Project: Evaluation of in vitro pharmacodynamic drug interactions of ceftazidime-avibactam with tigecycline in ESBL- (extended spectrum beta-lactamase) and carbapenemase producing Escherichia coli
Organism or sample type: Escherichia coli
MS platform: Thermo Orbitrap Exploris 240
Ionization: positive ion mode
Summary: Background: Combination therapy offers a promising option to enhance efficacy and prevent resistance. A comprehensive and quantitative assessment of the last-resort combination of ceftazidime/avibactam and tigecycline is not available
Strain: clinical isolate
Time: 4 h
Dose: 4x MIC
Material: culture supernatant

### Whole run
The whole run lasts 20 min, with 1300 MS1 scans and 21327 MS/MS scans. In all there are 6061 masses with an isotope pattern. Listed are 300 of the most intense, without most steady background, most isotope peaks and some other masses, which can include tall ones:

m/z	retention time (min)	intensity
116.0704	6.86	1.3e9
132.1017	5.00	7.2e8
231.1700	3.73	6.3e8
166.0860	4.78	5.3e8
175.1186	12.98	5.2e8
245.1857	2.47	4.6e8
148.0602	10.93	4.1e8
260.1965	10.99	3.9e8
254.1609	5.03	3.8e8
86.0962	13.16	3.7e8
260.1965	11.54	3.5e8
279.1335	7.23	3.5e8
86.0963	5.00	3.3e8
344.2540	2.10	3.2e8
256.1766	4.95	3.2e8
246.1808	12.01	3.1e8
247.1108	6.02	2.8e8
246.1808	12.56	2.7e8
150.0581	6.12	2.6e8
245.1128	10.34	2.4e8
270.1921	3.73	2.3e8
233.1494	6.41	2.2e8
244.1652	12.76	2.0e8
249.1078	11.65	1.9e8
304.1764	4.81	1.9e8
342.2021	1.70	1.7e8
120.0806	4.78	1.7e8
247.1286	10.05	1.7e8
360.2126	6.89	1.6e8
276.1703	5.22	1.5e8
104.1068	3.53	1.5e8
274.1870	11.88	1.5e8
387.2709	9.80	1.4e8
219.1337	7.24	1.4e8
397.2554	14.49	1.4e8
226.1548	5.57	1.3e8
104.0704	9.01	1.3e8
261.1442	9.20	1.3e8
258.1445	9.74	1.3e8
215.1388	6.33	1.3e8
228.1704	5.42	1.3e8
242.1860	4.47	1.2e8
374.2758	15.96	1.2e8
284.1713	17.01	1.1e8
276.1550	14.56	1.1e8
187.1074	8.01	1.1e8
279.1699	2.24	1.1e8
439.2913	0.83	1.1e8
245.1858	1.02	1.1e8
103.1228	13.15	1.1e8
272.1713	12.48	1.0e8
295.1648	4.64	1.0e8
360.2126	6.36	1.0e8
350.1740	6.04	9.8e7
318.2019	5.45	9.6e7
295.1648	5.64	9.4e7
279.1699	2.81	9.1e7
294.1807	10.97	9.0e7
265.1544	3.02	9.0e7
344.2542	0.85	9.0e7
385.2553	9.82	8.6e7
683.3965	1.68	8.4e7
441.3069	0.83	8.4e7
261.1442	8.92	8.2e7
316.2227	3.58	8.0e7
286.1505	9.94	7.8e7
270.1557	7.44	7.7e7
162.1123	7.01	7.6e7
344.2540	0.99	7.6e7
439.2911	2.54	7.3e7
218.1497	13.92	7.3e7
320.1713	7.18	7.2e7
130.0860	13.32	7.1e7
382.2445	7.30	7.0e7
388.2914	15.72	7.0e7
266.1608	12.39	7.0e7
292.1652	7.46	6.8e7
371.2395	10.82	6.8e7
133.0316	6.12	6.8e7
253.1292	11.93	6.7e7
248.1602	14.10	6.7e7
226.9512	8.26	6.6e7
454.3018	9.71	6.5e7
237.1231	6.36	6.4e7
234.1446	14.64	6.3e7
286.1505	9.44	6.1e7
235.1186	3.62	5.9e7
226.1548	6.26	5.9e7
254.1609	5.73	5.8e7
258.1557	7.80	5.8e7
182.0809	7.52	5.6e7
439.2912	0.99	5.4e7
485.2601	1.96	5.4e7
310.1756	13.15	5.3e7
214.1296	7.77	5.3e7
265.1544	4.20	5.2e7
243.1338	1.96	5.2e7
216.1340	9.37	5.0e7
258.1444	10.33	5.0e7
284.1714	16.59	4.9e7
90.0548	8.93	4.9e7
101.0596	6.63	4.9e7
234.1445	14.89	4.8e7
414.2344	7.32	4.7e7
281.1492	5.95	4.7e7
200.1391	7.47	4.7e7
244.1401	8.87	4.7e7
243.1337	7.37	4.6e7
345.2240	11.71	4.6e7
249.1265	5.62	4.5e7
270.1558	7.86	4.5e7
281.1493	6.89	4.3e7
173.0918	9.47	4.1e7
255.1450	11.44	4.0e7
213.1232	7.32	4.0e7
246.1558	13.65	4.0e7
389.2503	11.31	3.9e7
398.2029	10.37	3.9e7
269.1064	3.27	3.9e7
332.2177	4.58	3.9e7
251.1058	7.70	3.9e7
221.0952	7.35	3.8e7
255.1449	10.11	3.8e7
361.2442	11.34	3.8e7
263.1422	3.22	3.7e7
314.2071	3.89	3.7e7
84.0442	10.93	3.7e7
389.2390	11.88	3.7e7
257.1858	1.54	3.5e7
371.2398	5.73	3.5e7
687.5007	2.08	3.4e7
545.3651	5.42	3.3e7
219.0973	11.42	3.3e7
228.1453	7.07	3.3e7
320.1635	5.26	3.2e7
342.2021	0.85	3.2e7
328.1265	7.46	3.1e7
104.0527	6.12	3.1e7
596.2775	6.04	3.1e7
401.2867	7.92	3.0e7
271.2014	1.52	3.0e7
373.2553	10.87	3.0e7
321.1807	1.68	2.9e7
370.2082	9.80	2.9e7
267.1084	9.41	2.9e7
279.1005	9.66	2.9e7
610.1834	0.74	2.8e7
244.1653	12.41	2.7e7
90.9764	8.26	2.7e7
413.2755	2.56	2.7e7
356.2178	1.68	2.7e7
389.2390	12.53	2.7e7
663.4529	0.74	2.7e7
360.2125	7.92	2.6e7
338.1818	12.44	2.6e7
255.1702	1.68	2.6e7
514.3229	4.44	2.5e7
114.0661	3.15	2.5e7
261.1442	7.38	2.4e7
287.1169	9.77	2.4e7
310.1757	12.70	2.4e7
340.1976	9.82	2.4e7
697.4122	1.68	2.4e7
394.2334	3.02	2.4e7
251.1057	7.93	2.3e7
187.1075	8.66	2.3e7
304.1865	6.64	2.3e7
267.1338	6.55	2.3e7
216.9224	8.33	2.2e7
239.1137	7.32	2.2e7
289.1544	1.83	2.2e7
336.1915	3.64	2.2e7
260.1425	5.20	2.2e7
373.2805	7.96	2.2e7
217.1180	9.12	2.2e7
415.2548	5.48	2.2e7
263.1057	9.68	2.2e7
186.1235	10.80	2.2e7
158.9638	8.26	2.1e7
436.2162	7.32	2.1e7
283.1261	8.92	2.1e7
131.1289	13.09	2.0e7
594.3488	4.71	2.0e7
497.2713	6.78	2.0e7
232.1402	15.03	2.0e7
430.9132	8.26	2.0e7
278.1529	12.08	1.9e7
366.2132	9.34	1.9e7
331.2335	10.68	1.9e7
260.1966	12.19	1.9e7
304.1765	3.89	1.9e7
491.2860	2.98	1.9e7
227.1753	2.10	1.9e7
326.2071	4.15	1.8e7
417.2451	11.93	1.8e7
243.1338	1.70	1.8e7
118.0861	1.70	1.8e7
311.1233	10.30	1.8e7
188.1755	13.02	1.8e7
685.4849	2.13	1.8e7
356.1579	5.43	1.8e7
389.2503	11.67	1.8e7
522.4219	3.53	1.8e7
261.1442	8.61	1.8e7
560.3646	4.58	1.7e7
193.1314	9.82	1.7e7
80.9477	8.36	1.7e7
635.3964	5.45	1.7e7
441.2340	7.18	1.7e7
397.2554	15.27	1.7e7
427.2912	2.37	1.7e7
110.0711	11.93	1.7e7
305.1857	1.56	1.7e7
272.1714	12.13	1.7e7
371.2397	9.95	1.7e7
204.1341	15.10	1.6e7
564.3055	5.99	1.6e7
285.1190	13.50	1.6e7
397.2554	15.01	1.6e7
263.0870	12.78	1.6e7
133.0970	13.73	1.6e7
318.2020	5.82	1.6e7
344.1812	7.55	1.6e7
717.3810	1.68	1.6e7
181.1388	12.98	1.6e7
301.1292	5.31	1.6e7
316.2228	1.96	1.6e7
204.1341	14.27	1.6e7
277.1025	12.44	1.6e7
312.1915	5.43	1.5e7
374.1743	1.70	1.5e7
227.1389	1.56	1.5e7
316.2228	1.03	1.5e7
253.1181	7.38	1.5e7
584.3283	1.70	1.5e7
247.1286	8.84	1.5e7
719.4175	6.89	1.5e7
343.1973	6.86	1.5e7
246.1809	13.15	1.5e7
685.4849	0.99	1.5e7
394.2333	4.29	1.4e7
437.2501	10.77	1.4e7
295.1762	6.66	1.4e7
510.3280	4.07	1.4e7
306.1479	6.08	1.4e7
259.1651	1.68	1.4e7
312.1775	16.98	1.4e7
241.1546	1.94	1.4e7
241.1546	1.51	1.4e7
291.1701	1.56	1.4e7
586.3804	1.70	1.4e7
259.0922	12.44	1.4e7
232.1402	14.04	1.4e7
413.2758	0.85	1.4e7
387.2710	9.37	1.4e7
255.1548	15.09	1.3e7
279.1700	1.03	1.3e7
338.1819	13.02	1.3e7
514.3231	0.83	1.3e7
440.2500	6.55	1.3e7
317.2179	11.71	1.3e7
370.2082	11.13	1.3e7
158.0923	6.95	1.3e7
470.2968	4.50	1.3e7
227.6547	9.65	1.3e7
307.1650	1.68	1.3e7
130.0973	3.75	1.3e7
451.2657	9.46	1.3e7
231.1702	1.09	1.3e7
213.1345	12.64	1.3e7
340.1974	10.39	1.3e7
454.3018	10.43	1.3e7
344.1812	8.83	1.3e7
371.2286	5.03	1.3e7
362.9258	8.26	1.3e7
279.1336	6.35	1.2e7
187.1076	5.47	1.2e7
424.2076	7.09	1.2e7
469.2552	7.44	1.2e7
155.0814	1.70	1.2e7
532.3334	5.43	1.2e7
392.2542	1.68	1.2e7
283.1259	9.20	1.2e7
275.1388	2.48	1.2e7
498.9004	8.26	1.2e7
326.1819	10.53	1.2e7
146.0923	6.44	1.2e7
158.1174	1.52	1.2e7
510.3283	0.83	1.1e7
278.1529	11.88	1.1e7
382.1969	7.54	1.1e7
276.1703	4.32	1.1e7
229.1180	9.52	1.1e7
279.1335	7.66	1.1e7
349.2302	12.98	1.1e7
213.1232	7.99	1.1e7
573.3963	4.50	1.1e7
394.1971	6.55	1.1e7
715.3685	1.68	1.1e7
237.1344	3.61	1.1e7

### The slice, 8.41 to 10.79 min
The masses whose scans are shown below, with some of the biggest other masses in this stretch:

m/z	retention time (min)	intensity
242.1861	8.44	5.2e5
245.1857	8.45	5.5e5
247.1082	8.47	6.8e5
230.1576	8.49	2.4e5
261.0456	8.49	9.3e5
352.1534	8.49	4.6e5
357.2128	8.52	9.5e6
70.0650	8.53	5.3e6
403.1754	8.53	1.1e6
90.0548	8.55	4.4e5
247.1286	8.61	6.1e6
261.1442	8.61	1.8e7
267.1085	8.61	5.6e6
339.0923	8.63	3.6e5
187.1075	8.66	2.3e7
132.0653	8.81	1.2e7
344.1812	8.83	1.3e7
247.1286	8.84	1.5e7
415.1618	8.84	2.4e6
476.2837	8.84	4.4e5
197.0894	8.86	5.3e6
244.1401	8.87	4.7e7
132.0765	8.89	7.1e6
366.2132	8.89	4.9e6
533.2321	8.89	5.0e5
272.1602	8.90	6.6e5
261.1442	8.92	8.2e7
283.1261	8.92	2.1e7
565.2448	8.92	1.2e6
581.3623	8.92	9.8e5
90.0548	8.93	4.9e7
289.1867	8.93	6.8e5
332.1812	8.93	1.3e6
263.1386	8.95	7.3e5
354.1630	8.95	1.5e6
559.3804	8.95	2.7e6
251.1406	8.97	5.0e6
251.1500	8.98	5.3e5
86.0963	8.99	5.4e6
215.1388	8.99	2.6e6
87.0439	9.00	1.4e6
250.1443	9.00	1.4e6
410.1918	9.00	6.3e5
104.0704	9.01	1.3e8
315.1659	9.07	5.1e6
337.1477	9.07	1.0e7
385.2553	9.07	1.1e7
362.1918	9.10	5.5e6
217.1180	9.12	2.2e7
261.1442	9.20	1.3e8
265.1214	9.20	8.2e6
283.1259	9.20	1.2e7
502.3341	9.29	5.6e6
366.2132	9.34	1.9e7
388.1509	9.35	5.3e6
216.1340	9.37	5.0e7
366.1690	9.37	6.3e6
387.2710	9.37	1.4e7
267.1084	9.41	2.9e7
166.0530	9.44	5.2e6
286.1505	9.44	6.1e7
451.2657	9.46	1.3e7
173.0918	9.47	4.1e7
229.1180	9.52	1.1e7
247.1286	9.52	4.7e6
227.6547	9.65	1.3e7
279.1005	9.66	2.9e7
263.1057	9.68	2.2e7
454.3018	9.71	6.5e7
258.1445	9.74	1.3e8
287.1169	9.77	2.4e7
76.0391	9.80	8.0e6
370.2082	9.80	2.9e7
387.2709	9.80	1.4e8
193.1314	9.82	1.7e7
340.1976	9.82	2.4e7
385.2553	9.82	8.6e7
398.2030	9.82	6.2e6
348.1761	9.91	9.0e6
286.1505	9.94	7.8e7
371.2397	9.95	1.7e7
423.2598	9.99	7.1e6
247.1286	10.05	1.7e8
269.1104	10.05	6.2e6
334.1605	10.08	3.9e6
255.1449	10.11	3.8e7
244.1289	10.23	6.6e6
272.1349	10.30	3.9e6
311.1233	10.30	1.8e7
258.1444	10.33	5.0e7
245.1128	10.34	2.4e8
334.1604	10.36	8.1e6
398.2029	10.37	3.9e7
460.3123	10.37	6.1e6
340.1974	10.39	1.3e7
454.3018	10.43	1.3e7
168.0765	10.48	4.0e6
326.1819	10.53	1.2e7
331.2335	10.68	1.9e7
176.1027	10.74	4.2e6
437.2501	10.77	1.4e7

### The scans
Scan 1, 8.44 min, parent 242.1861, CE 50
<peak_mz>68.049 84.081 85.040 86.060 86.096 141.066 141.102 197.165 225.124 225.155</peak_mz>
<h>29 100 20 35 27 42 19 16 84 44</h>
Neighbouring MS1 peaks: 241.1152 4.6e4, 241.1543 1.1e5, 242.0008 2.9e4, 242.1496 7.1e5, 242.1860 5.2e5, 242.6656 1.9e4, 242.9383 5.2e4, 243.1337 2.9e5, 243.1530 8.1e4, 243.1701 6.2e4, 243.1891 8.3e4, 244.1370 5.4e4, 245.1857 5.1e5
C12H24N3O2+; most likely C12H23N3O2 as [M+H]+. No structure assigned. The spectrum may be mixed.
Assigned peaks: 68.049 = C4H6N+; 84.081 = C5H10N+; 85.040 = C3H5N2O+; 86.060 = C4H8NO+; 86.096 = C5H12N+; 141.066 = C6H9N2O2+; 141.102 = C7H13N2O+; 197.165 = C11H21N2O+
Ranked candidates for C12H23N3O2 [M+H]+: 29% 3-(4-aminobutyl)-6-(2-methylpropyl)piperazine-2,5-dione, CC(C)CC1NC(=O)C(CCCCN)NC1=O; 9% 3-(4-aminobutyl)-6-[(2S)-butan-2-yl]piperazine-2,5-dione, CCC(C)C1NC(=O)C(CCCCN)NC1=O (in silico); 62% none of these

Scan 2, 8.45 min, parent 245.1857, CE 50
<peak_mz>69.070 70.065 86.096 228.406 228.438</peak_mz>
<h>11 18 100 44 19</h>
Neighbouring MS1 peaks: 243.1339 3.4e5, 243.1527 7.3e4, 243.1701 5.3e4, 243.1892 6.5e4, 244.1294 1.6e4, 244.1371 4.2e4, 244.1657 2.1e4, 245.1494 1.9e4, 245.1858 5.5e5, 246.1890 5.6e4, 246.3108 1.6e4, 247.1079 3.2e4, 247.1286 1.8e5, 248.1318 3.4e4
[M+H]+ of C12H24N2O3; a weak lead is H-Leu-Ile-OH, CCC(C)C(NC(=O)C(N)CC(C)C)C(=O)O or something close to it. Class: Carboxylic acids and derivatives.
Assigned peaks: 69.070 = C5H9+; 70.065 = C4H8N+; 86.096 = C5H12N+

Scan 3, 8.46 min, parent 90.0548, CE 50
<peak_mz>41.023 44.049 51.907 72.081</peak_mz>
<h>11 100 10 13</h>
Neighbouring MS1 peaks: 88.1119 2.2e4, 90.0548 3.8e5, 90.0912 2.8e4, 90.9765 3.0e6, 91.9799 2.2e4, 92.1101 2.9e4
C3H8NO2+; most likely C3H7NO2 as [M+H]+. No structure assigned. This scan alone may not settle the call.
Assigned peaks: 44.049 = C2H6N+
Ranked candidates for C3H7NO2 [M+H]+: 33% Sarcosine, CNCC(=O)O; 67% none of these

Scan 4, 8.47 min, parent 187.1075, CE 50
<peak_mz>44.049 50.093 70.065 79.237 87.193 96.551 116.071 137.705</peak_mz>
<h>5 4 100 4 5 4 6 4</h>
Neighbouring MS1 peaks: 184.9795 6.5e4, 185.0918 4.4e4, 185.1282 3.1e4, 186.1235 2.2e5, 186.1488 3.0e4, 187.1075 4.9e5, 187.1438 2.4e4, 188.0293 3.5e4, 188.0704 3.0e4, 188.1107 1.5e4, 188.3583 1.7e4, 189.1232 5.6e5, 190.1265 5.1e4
C8H15N2O3+; most likely C8H14N2O3 as [M+H]+. No structure assigned. Class: Carboxylic acids and derivatives.
Assigned peaks: 44.049 = C2H6N+; 70.065 = C4H8N+; 116.071 = C5H10NO2+
Ranked candidates for C8H14N2O3 [M+H]+: 37% Alanyl-proline, CC(N)C(=O)N1CCCC1C(=O)O; 63% none of these

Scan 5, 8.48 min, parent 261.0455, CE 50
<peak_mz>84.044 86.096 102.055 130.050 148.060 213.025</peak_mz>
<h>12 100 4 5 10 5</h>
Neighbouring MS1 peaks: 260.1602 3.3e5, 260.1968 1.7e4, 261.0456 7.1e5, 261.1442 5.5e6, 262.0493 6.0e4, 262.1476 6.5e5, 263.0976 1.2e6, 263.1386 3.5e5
Candidate ion formulas, none certain: C9H14N2O3PS+ 0.74; C10H14ClN2O2S+ 0.08. Top candidate: [M+H]+ of C9H13N2O3PS. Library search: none. The spectrum may be mixed.

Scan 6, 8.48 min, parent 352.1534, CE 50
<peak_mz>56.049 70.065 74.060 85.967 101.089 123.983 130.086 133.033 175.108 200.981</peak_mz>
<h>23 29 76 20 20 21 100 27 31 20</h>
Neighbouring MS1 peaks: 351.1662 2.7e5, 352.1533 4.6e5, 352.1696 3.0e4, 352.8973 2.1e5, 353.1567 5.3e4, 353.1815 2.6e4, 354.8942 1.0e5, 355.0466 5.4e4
C13H26N3O6S+; most likely C13H25N3O6S as [M+H]+. No structure assigned. This scan alone may not settle the call.
Assigned peaks: 56.049 = C3H6N+; 70.065 = C4H8N+; 74.060 = C3H8NO+; 130.086 = C6H12NO2+; 133.033 = C5H9O2S+; 175.108 = C7H15N2O3+
Ranked candidates for C13H25N3O6S [M+H]+: 44% Thr-Thr-Met, CSCCC(NC(=O)C(NC(=O)C(N)C(C)O)C(C)O)C(=O)O; 56% none of these

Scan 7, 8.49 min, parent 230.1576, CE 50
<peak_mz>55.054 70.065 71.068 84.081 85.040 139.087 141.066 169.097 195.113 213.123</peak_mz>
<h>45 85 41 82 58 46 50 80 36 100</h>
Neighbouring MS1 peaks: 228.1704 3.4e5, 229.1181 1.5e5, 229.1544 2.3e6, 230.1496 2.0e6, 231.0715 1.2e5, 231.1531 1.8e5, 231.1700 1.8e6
Best ion formula, uncertain: C11H21N2O3+. The selected precursor is its M+1 isotope peak. The spectrum may be mixed.

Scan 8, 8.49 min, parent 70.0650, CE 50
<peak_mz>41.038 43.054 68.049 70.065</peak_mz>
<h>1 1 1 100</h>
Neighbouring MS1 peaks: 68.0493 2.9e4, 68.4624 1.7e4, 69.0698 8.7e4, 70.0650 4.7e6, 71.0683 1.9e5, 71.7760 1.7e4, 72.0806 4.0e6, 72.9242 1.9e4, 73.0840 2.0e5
The ion is C4H8N+.
Assigned peaks: 41.038 = C3H5+; 43.054 = C3H7+; 70.065 = precursor

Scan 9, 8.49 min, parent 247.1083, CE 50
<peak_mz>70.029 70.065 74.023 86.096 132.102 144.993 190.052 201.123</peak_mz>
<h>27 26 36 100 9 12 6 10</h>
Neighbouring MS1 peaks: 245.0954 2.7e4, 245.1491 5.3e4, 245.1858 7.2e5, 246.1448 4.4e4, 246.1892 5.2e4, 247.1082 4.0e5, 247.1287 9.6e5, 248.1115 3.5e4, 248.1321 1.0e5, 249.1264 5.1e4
The ion is C8H20N2NaO3S+. Class: Organic sulfonic acids and derivatives. This ion alone may not settle the call.
Assigned peaks: 70.029 = C3H4NO+; 70.065 = C4H8N+; 74.023 = C2H4NO2+; 86.096 = C5H12N+; 132.102 = C6H14NO2+; 144.993 = C3H6NaO3S+

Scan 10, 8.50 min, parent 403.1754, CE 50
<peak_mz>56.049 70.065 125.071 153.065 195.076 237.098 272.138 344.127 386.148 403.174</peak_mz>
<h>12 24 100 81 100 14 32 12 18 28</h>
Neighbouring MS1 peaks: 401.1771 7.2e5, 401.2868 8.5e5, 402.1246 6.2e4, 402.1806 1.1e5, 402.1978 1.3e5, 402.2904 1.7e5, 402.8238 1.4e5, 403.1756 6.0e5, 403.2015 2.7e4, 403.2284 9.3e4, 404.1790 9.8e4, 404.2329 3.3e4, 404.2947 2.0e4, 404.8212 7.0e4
Losses from the precursor: NH3 to 386.148. Candidate ion formulas, none certain: C15H27N6O5S+ 0.69. Top candidate: [M+H]+ of C15H26N6O5S. If C15H27N6O5S+: peaks explained: 386.148 C15H24N5O5S+, 344.127 C14H22N3O5S+, 237.098 C10H13N4O3+, 195.076 C9H11N2O3+, 153.065 C7H9N2O2+, 125.071 C6H9N2O+, 70.065 C4H8N+, 56.049 C3H6N+. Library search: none.

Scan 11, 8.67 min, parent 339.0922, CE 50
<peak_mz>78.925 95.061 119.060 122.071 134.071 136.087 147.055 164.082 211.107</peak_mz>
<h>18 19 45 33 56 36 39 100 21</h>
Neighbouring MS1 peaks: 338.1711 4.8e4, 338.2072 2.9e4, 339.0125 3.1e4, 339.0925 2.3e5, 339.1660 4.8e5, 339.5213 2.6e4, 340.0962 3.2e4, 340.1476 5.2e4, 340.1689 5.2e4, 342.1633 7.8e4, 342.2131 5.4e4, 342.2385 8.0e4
Small ions: 136.087 C7H10N3+, 134.071 C7H8N3+, 119.060 C7H7N2+. No confident formula. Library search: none. The spectrum may be mixed.

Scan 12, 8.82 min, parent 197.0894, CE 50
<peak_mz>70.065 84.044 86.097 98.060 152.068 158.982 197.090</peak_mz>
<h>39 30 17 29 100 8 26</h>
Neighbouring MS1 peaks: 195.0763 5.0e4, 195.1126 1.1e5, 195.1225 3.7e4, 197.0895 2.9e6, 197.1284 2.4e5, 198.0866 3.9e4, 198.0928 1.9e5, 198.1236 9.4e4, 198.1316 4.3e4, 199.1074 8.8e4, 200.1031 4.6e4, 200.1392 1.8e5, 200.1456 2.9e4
The ion is C7H14N2NaO3+. This ion alone may not settle the call.
Assigned peaks: 70.065 = C4H8N+; 84.044 = C4H6NO+; 86.097 = C5H12N+; 98.060 = C5H8NO+; 152.068 = C6H11NNaO2+; 197.090 = precursor

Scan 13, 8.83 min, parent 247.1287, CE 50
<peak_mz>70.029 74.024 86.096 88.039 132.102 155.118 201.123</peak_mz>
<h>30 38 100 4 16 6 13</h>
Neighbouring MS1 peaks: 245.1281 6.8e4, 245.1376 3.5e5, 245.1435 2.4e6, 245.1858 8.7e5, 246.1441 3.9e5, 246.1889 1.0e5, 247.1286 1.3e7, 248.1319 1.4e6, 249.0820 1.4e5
C10H19N2O5+; most likely C10H18N2O5 as [M+H]+. No structure assigned.
Assigned peaks: 70.029 = C3H4NO+; 74.024 = C2H4NO2+; 86.096 = C5H12N+; 132.102 = C6H14NO2+; 155.118 = C8H15N2O+; 201.123 = C9H17N2O3+
Ranked candidates for C10H18N2O5 [M+H]+: 43% beta-Aspartylleucine, CC(C)CC(NC(=O)CC(N)C(=O)O)C(=O)O; 3% Asp-Ile, CCC(C)C(NC(=O)C(N)CC(=O)O)C(=O)O; 54% none of these

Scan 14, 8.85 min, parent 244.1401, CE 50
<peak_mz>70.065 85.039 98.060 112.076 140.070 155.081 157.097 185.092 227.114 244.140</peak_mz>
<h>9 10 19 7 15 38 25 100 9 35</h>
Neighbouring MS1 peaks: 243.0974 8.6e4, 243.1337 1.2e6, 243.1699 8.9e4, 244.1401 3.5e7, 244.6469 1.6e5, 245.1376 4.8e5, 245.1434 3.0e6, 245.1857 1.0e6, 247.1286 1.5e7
C9H18N5O3+; most likely C9H17N5O3 as [M+H]+. No structure assigned. Class: Carboxylic acids and derivatives.
Assigned peaks: 70.065 = C4H8N+; 85.039 = C3H5N2O+; 98.060 = C5H8NO+; 112.076 = C6H10NO+; 140.070 = C7H10NO2+; 155.081 = C7H11N2O2+; 157.097 = C7H13N2O2+; 185.092 = C8H13N2O3+; 227.114 = C9H15N4O3+; 244.140 = precursor

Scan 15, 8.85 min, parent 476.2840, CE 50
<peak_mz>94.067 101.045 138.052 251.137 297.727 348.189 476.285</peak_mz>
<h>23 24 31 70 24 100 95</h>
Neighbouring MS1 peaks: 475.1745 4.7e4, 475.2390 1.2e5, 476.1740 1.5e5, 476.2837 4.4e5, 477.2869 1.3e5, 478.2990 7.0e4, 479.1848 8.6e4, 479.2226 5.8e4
C22H39N5NaO5+; most likely C22H39N5O5 as [M+Na]+. No structure assigned. Class: Polypeptides. This ion alone may not settle the call.
Assigned peaks: 138.052 = C5H9NNaO2+; 251.137 = C11H20N2NaO3+; 348.189 = C16H27N3NaO4+; 476.285 = precursor

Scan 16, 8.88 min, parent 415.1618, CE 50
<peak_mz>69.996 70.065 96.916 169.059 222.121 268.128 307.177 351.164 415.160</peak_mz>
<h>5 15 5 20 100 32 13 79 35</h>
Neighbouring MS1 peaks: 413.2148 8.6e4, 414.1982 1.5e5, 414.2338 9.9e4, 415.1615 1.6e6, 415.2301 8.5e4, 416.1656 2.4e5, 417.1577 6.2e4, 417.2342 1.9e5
C15H28N4NaO6S+; most likely C15H28N4O6S as [M+Na]+. No structure assigned. Class: Polypeptides.
Assigned peaks: 70.065 = C4H8N+; 169.059 = C5H10N2NaO3+; 222.121 = C9H17N3NaO2+; 307.177 = C15H23N4O3+; 351.164 = C14H24N4NaO5+; 415.160 = precursor

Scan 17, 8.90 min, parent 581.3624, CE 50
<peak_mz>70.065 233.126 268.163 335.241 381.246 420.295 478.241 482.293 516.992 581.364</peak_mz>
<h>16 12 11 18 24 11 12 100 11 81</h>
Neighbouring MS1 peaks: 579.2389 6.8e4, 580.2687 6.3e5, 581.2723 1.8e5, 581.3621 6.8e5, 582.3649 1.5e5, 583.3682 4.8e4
C26H50N6NaO7+; most likely C26H50N6O7 as [M+Na]+. No structure assigned. Class: Carboxylic acids and derivatives. This ion alone may not settle the call.
Assigned peaks: 70.065 = C4H8N+; 233.126 = C11H18N2NaO2+; 268.163 = C11H23N3NaO3+; 482.293 = C21H41N5NaO6+; 581.364 = precursor

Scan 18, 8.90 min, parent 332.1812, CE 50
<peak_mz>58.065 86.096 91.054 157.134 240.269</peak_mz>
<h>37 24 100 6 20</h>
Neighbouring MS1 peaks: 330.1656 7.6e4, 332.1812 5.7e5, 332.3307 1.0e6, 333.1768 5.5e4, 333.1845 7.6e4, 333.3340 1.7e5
C14H26N3O6+; most likely C14H25N3O6 as [M+H]+. No structure assigned. Class: Polypeptides.
Assigned peaks: 58.065 = C3H8N+; 86.096 = C5H12N+; 91.054 = C7H7+; 157.134 = C8H17N2O+
Ranked candidates for C14H25N3O6 [M+H]+: 27% Ile-Ala-Glu, CCC(C)C(N)C(=O)NC(C)C(=O)NC(CCC(=O)O)C(=O)O; 13% Ala-Ile-Glu, CCC(C)C(NC(=O)C(C)N)C(=O)NC(CCC(=O)O)C(=O)O; 60% none of these

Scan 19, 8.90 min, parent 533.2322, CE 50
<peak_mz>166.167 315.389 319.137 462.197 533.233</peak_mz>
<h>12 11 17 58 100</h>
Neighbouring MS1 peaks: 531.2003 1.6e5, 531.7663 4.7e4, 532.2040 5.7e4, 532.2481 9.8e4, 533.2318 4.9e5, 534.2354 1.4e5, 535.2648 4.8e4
C22H34N6NaO8+; most likely C22H34N6O8 as [M+Na]+. No structure assigned. Class: Polypeptides. This ion alone may not settle the call.
Assigned peaks: 462.197 = C19H29N5NaO7+; 533.233 = precursor

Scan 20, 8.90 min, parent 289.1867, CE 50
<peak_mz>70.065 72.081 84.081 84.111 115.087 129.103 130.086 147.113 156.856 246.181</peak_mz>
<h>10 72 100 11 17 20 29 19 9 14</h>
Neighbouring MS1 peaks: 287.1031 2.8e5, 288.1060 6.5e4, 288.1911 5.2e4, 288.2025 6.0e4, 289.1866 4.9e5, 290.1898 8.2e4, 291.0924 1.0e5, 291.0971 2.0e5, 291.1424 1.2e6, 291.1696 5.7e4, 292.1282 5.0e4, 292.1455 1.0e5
C12H25N4O4+; most likely C12H24N4O4 as [M+H]+. No structure assigned. Class: Carboxylic acids and derivatives.
Assigned peaks: 70.065 = C4H8N+; 72.081 = C4H10N+; 84.081 = C5H10N+; 115.087 = C5H11N2O+; 129.103 = C6H13N2O+; 130.086 = C6H12NO2+; 147.113 = C6H15N2O2+; 246.181 = C11H24N3O3+
Ranked candidates for C12H24N4O4 [M+H]+: 15% CC(C)C(NC(N)=O)C(=O)NC(CCCCN)C(=O)O (in silico); 85% none of these

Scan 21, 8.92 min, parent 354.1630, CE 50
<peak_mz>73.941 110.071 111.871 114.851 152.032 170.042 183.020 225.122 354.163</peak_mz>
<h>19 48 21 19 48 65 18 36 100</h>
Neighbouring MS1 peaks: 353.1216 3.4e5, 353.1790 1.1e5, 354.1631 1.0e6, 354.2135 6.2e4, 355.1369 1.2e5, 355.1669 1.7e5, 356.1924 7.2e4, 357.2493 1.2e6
Appears at about the same time as scan 18, and the two masses fit one molecule, C14H25N3O6, as [M+H]+ there and [M+Na]+ here. That would make the ion C14H25N3NaO6+.
Assigned peaks: 110.071 = C5H8N3+; 152.032 = C5H7NNaO3+; 170.042 = C5H9NNaO4+; 354.163 = precursor

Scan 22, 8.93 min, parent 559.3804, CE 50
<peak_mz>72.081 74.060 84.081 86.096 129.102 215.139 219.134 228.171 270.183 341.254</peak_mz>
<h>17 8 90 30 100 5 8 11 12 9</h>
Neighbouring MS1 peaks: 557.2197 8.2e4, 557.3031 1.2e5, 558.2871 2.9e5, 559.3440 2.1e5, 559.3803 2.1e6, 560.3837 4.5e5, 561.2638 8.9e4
Elutes with scan 17, and the two masses fit one molecule, C26H50N6O7, as [M+Na]+ there and [M+H]+ here. The ion is then C26H51N6O7+.
Assigned peaks: 72.081 = C4H10N+; 74.060 = C3H8NO+; 84.081 = C5H10N+; 86.096 = C5H12N+; 129.102 = C6H13N2O+; 215.139 = C10H19N2O3+; 228.171 = C11H22N3O2+; 341.254 = C17H33N4O3+

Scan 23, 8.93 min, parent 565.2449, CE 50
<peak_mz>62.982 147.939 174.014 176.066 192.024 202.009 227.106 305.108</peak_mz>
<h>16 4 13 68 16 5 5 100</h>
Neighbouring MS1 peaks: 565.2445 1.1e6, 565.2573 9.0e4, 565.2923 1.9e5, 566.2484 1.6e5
Candidate ion formulas, none certain: C23H42N4O8PS+ 0.61. Top candidate: [M+H]+ of C23H41N4O8PS. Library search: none.

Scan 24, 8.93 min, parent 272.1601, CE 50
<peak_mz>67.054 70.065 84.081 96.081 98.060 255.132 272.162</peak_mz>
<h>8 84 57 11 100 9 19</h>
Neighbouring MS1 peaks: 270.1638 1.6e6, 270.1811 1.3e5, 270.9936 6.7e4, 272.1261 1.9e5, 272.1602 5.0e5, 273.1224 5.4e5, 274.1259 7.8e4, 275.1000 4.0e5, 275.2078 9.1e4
C12H22N3O4+; most likely C12H21N3O4 as [M+H]+. No structure assigned. Class: Carboxylic acids and derivatives.
Assigned peaks: 67.054 = C5H7+; 70.065 = C4H8N+; 84.081 = C5H10N+; 96.081 = C6H10N+; 98.060 = C5H8NO+; 272.162 = precursor
Ranked candidates for C12H21N3O4 [M+H]+: 20% NCCCCC(NC(=O)C1CCCN1C=O)C(=O)O (in silico); 80% none of these

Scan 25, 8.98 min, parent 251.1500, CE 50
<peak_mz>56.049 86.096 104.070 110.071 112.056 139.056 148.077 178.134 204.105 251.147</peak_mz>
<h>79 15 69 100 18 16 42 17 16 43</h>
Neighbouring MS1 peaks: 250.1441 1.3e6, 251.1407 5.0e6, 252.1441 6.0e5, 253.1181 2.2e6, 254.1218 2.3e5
The ion is C12H19N4O2+. Class: Carboxylic acids and derivatives.
Assigned peaks: 56.049 = C3H6N+; 86.096 = C5H12N+; 104.070 = C4H10NO2+; 110.071 = C5H8N3+; 178.134 = C10H16N3+; 251.147 = precursor

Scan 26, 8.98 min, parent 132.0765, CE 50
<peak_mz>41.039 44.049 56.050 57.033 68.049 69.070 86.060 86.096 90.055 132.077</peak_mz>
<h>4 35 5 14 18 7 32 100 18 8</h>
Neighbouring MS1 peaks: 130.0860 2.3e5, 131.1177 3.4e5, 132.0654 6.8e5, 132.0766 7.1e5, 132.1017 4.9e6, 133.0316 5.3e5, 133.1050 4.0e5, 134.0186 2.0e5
The ion is C4H10N3O2+. The spectrum may be mixed.

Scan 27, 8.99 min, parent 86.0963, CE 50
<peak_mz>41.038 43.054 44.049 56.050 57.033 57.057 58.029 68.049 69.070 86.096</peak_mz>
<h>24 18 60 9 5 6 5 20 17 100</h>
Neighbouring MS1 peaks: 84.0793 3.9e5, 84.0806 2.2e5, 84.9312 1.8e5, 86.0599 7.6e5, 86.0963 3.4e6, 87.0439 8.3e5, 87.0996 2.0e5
C5H12N+; most likely C5H11N as [M+H]+. No structure assigned.
Assigned peaks: 41.038 = C3H5+; 43.054 = C3H7+; 44.049 = C2H6N+; 56.050 = C3H6N+; 69.070 = C5H9+; 86.096 = precursor
Ranked candidates for C5H11N [M+H]+: 13% pentan-2-imine, CCCC(C)=N; 3% 2-methylbutan-1-imine, CCC(C)C=N; 84% none of these

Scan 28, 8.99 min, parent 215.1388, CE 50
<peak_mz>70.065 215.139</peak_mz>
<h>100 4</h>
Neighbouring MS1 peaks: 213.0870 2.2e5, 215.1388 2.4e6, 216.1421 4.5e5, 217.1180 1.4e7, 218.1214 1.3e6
Likely H-Pro-Val-OH, CC(C)C(NC(=O)C1CCCN1)C(=O)O or a close isomer (C10H18N2O3, [M+H]+). Class: Carboxylic acids and derivatives.
Assigned peaks: 70.065 = C4H8N+; 215.139 = precursor

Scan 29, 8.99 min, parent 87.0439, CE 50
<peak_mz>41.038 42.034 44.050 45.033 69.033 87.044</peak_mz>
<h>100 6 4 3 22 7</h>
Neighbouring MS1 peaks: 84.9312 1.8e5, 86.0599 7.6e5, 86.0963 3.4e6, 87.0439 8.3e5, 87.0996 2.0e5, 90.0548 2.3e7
C4H7O2+; most likely C4H6O2 as [M+H]+. No structure assigned.
Assigned peaks: 41.038 = C3H5+; 69.033 = C4H5O+; 87.044 = precursor
Ranked candidates for C4H6O2 [M+H]+: 11% Crotonic acid, CC=CC(=O)O; 8% gamma-Butyrolactone, O=C1CCCO1; 8% Cyclopropane carboxylic acid, O=C(O)C1CC1; 4% Methacrylic acid, C=C(C)C(=O)O; 4% beta-Butyrolactone, CC1CC(=O)O1; 65% none of these

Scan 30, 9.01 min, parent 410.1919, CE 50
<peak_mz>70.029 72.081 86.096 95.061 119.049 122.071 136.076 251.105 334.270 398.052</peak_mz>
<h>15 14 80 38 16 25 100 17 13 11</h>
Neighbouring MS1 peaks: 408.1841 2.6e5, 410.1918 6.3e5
[M+H]+ of C19H27N3O7; a weak lead is Tyr-Leu-Asp, CC(C)CC(NC(=O)C(N)Cc1ccc(O)cc1)C(=O)NC(CC(=O)O)C(=O)O or something close to it. Class: Polypeptides.
Assigned peaks: 70.029 = C3H4NO+; 72.081 = C4H10N+; 86.096 = C5H12N+; 95.061 = C5H7N2+; 119.049 = C8H7O+; 122.071 = C6H8N3+; 136.076 = C8H10NO+

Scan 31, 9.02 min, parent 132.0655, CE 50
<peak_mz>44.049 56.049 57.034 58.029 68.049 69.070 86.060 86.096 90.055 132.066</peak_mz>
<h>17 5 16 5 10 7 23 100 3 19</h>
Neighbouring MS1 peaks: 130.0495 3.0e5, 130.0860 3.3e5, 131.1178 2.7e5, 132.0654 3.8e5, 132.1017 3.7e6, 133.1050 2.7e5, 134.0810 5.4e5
The ion is C5H10NO3+. Much of the strong signal is not assigned to this ion. The spectrum may be mixed.

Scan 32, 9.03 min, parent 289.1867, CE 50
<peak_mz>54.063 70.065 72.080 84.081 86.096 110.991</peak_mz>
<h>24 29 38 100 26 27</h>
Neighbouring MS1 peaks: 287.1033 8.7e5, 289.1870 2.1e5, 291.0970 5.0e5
Best ion formula, uncertain: C12H25N4O4+. Class: Carboxylic acids and derivatives.
Assigned peaks: 70.065 = C4H8N+; 72.080 = C4H10N+; 84.081 = C5H10N+; 86.096 = C5H12N+
Ranked candidates for C12H24N4O4 [M+H]+: 14% Lys-Ala-Ala, CC(NC(=O)C(C)NC(=O)C(N)CCCCN)C(=O)O; 86% none of these

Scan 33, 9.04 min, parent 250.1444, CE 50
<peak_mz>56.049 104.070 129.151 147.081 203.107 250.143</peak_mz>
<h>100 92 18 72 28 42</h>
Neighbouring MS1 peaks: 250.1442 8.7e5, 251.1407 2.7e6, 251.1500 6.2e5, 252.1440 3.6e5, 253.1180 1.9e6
Small ions: 104.070 C4H10NO2+, 56.049 C3H6N+. No confident formula. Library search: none.

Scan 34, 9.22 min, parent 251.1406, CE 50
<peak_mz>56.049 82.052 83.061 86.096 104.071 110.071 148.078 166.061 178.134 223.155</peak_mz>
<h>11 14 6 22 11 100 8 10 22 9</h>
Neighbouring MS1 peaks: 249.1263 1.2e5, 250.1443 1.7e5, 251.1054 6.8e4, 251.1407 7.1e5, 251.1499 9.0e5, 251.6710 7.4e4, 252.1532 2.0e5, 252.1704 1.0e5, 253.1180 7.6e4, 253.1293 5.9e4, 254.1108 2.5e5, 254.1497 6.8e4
Small ions: 104.071 C4H10NO2+, 86.096 C5H12N+, 83.061 C4H7N2+, 56.049 C3H6N+. Commonly read as 86.096 (leucine or isoleucine immonium), though other structures fit. No confident formula. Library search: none. The spectrum may be mixed.

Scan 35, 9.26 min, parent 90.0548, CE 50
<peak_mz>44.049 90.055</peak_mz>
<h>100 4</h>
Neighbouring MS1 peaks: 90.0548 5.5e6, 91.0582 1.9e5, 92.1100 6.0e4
C3H8NO2+; most likely C3H7NO2 as [M+H]+. No structure assigned. Class: Carboxylic acids and derivatives. This scan alone may not settle the call.
Assigned peaks: 44.049 = C2H6N+; 90.055 = precursor
Ranked candidates for C3H7NO2 [M+H]+: 46% Alanine, CC(N)C(=O)O; 12% Sarcosine, CNCC(=O)O; 42% none of these

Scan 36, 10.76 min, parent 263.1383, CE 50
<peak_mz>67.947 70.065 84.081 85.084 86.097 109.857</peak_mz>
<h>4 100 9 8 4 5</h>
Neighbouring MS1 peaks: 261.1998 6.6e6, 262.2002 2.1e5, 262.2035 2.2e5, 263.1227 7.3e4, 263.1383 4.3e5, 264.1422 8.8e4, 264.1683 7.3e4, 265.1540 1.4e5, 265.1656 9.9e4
C14H19N2O3+; most likely C14H18N2O3 as [M+H]+. No structure assigned.
Assigned peaks: 70.065 = C4H8N+; 84.081 = C5H10N+
Ranked candidates for C14H18N2O3 [M+H]+: 16% Prolylyphenylalanine, O=C(O)C(Cc1ccccc1)NC(=O)C1CCCN1; 84% none of these

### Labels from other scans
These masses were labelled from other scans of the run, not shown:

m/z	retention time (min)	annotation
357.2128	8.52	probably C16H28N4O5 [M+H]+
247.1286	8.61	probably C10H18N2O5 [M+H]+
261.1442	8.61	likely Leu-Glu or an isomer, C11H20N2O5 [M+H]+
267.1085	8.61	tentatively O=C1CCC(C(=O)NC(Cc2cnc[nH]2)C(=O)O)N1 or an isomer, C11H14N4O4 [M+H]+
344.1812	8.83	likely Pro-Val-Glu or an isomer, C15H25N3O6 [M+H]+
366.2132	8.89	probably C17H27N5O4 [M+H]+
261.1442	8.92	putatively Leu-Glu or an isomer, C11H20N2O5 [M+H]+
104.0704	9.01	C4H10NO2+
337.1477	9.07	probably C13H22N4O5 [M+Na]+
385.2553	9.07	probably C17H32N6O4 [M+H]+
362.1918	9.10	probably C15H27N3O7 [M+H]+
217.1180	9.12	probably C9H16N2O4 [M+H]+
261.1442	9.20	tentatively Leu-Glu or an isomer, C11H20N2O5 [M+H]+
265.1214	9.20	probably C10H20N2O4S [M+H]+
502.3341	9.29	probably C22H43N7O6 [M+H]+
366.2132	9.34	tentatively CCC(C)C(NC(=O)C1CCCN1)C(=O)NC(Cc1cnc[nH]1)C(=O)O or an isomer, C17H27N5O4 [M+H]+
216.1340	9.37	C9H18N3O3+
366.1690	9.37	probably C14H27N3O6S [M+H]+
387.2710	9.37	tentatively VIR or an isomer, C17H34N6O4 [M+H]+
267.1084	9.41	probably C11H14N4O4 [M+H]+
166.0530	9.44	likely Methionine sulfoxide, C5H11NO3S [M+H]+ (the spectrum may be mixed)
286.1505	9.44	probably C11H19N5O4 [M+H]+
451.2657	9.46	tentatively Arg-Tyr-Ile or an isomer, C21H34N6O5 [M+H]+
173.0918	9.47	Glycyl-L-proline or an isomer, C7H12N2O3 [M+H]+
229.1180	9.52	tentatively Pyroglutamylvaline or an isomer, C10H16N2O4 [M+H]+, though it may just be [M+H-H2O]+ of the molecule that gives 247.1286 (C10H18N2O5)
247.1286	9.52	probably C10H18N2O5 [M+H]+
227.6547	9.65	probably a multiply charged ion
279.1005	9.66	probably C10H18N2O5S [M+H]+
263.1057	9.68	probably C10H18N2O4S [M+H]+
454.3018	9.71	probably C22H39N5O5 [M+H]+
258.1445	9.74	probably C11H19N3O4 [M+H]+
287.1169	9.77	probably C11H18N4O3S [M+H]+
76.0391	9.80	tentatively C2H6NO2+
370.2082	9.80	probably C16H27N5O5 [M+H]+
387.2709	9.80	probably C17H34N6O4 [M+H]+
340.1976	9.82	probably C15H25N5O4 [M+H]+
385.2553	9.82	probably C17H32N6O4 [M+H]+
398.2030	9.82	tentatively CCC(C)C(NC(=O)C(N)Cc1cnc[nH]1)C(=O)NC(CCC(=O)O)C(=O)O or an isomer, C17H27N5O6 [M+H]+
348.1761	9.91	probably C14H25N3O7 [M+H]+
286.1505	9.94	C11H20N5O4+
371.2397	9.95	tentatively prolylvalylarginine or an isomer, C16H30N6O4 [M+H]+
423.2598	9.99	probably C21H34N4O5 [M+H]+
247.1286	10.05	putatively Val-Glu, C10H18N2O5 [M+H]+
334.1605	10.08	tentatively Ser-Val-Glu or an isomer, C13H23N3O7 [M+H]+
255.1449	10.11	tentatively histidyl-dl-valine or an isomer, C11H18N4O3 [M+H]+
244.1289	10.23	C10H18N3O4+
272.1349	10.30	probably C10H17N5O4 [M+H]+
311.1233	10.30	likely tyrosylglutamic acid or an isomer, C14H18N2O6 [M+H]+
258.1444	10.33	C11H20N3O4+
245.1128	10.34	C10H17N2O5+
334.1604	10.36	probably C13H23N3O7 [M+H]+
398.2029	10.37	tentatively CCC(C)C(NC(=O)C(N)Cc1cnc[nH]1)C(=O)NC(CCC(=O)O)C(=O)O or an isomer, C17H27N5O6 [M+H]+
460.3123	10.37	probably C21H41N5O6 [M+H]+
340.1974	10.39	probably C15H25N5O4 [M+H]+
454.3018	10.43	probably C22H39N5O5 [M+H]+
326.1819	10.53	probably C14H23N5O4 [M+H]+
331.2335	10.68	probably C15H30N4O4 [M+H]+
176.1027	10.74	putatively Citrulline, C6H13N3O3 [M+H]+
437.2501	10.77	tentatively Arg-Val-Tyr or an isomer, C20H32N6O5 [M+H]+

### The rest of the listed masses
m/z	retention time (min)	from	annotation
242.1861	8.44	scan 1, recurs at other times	probably C12H23N3O2 [M+H]+ (the spectrum may be mixed) (perhaps background, or a peak's tail)
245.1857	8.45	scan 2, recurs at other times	tentatively H-Leu-Ile-OH or an isomer, C12H24N2O3 [M+H]+ (perhaps background, or a peak's tail)
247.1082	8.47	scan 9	probably C8H20N2NaO3S+
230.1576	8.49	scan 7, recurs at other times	perhaps an isotope peak of C11H21N2O3+ (perhaps background, or a peak's tail)
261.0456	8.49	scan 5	unassigned
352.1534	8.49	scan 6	probably C13H25N3O6S [M+H]+
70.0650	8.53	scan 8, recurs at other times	C4H8N+ (perhaps background, or a peak's tail)
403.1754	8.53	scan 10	unassigned
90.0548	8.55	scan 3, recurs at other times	probably C3H7NO2 [M+H]+ (perhaps background, or a peak's tail)
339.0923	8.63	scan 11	unassigned
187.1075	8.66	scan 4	probably C8H14N2O3 [M+H]+
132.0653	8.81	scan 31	probably C5H10NO3+ (the spectrum may be mixed)
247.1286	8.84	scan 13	probably C10H18N2O5 [M+H]+
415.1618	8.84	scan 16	probably C15H28N4O6S [M+Na]+
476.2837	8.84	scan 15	probably C22H39N5O5 [M+Na]+
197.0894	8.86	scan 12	probably C7H14N2NaO3+
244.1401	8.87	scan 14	probably C9H17N5O3 [M+H]+
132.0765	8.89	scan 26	probably C4H10N3O2+ (the spectrum may be mixed)
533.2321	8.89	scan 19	probably C22H34N6O8 [M+Na]+
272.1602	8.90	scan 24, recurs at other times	probably C12H21N3O4 [M+H]+ (perhaps background, or a peak's tail)
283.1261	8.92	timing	probably [M+Na]+ of the molecule that gives 261.1442 (putatively Leu-Glu or an isomer)
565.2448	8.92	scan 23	unassigned
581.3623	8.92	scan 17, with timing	probably [M+Na]+ of the molecule that gives 559.3804 (C26H50N6O7)
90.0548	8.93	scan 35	probably C3H7NO2 [M+H]+
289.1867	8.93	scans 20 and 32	probably C12H24N4O4 [M+H]+
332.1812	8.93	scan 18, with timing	probably [M+H]+ of the molecule that gives 354.1630 (C14H25N3O6)
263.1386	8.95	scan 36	probably C14H18N2O3 [M+H]+
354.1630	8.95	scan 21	probably C14H25N3O6 [M+Na]+
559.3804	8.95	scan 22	probably C26H50N6O7 [M+H]+
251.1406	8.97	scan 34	unassigned
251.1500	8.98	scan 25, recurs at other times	C12H19N4O2+ (perhaps background, or a peak's tail)
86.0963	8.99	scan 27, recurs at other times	probably C5H11N [M+H]+ (perhaps background, or a peak's tail)
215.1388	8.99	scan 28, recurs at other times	likely H-Pro-Val-OH or an isomer, C10H18N2O3 [M+H]+ (perhaps background, or a peak's tail)
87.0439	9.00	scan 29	probably C4H6O2 [M+H]+
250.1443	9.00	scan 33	unassigned
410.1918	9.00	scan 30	tentatively Tyr-Leu-Asp or an isomer, C19H27N3O7 [M+H]+
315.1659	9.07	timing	probably [M+H]+ of the molecule that gives 337.1477 (C13H22N4O5)
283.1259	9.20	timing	probably [M+Na]+ of the molecule that gives 261.1442 (tentatively Leu-Glu or an isomer)
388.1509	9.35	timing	probably [M+Na]+ of the molecule that gives 366.1690 (C14H27N3O6S)
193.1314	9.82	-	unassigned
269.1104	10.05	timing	probably [M+Na]+ of the molecule that gives 247.1286 (putatively Val-Glu)
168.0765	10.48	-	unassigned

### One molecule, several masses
- At 8.92 min, 2 masses probably come from one molecule, putatively Leu-Glu or an isomer (C11H20N2O5): 261.1442 [M+H]+ and 283.1261 [M+Na]+.
- At 8.95 min, 2 masses probably come from one molecule, C26H50N6O7: 559.3804 [M+H]+ and 581.3623 [M+Na]+.
- At 8.95 min, 2 masses probably come from one molecule, C14H25N3O6: 354.1630 [M+Na]+ and 332.1812 [M+H]+.
- At 9.07 min, 2 masses probably come from one molecule, C13H22N4O5: 337.1477 [M+Na]+ and 315.1659 [M+H]+.
- At 9.20 min, 2 masses probably come from one molecule, tentatively Leu-Glu or an isomer (C11H20N2O5): 261.1442 [M+H]+ and 283.1259 [M+Na]+.
- At 9.37 min, 2 masses probably come from one molecule, C14H27N3O6S: 366.1690 [M+H]+ and 388.1509 [M+Na]+.
- At 10.05 min, 2 masses probably come from one molecule, putatively Val-Glu (C10H18N2O5): 247.1286 [M+H]+ and 269.1104 [M+Na]+.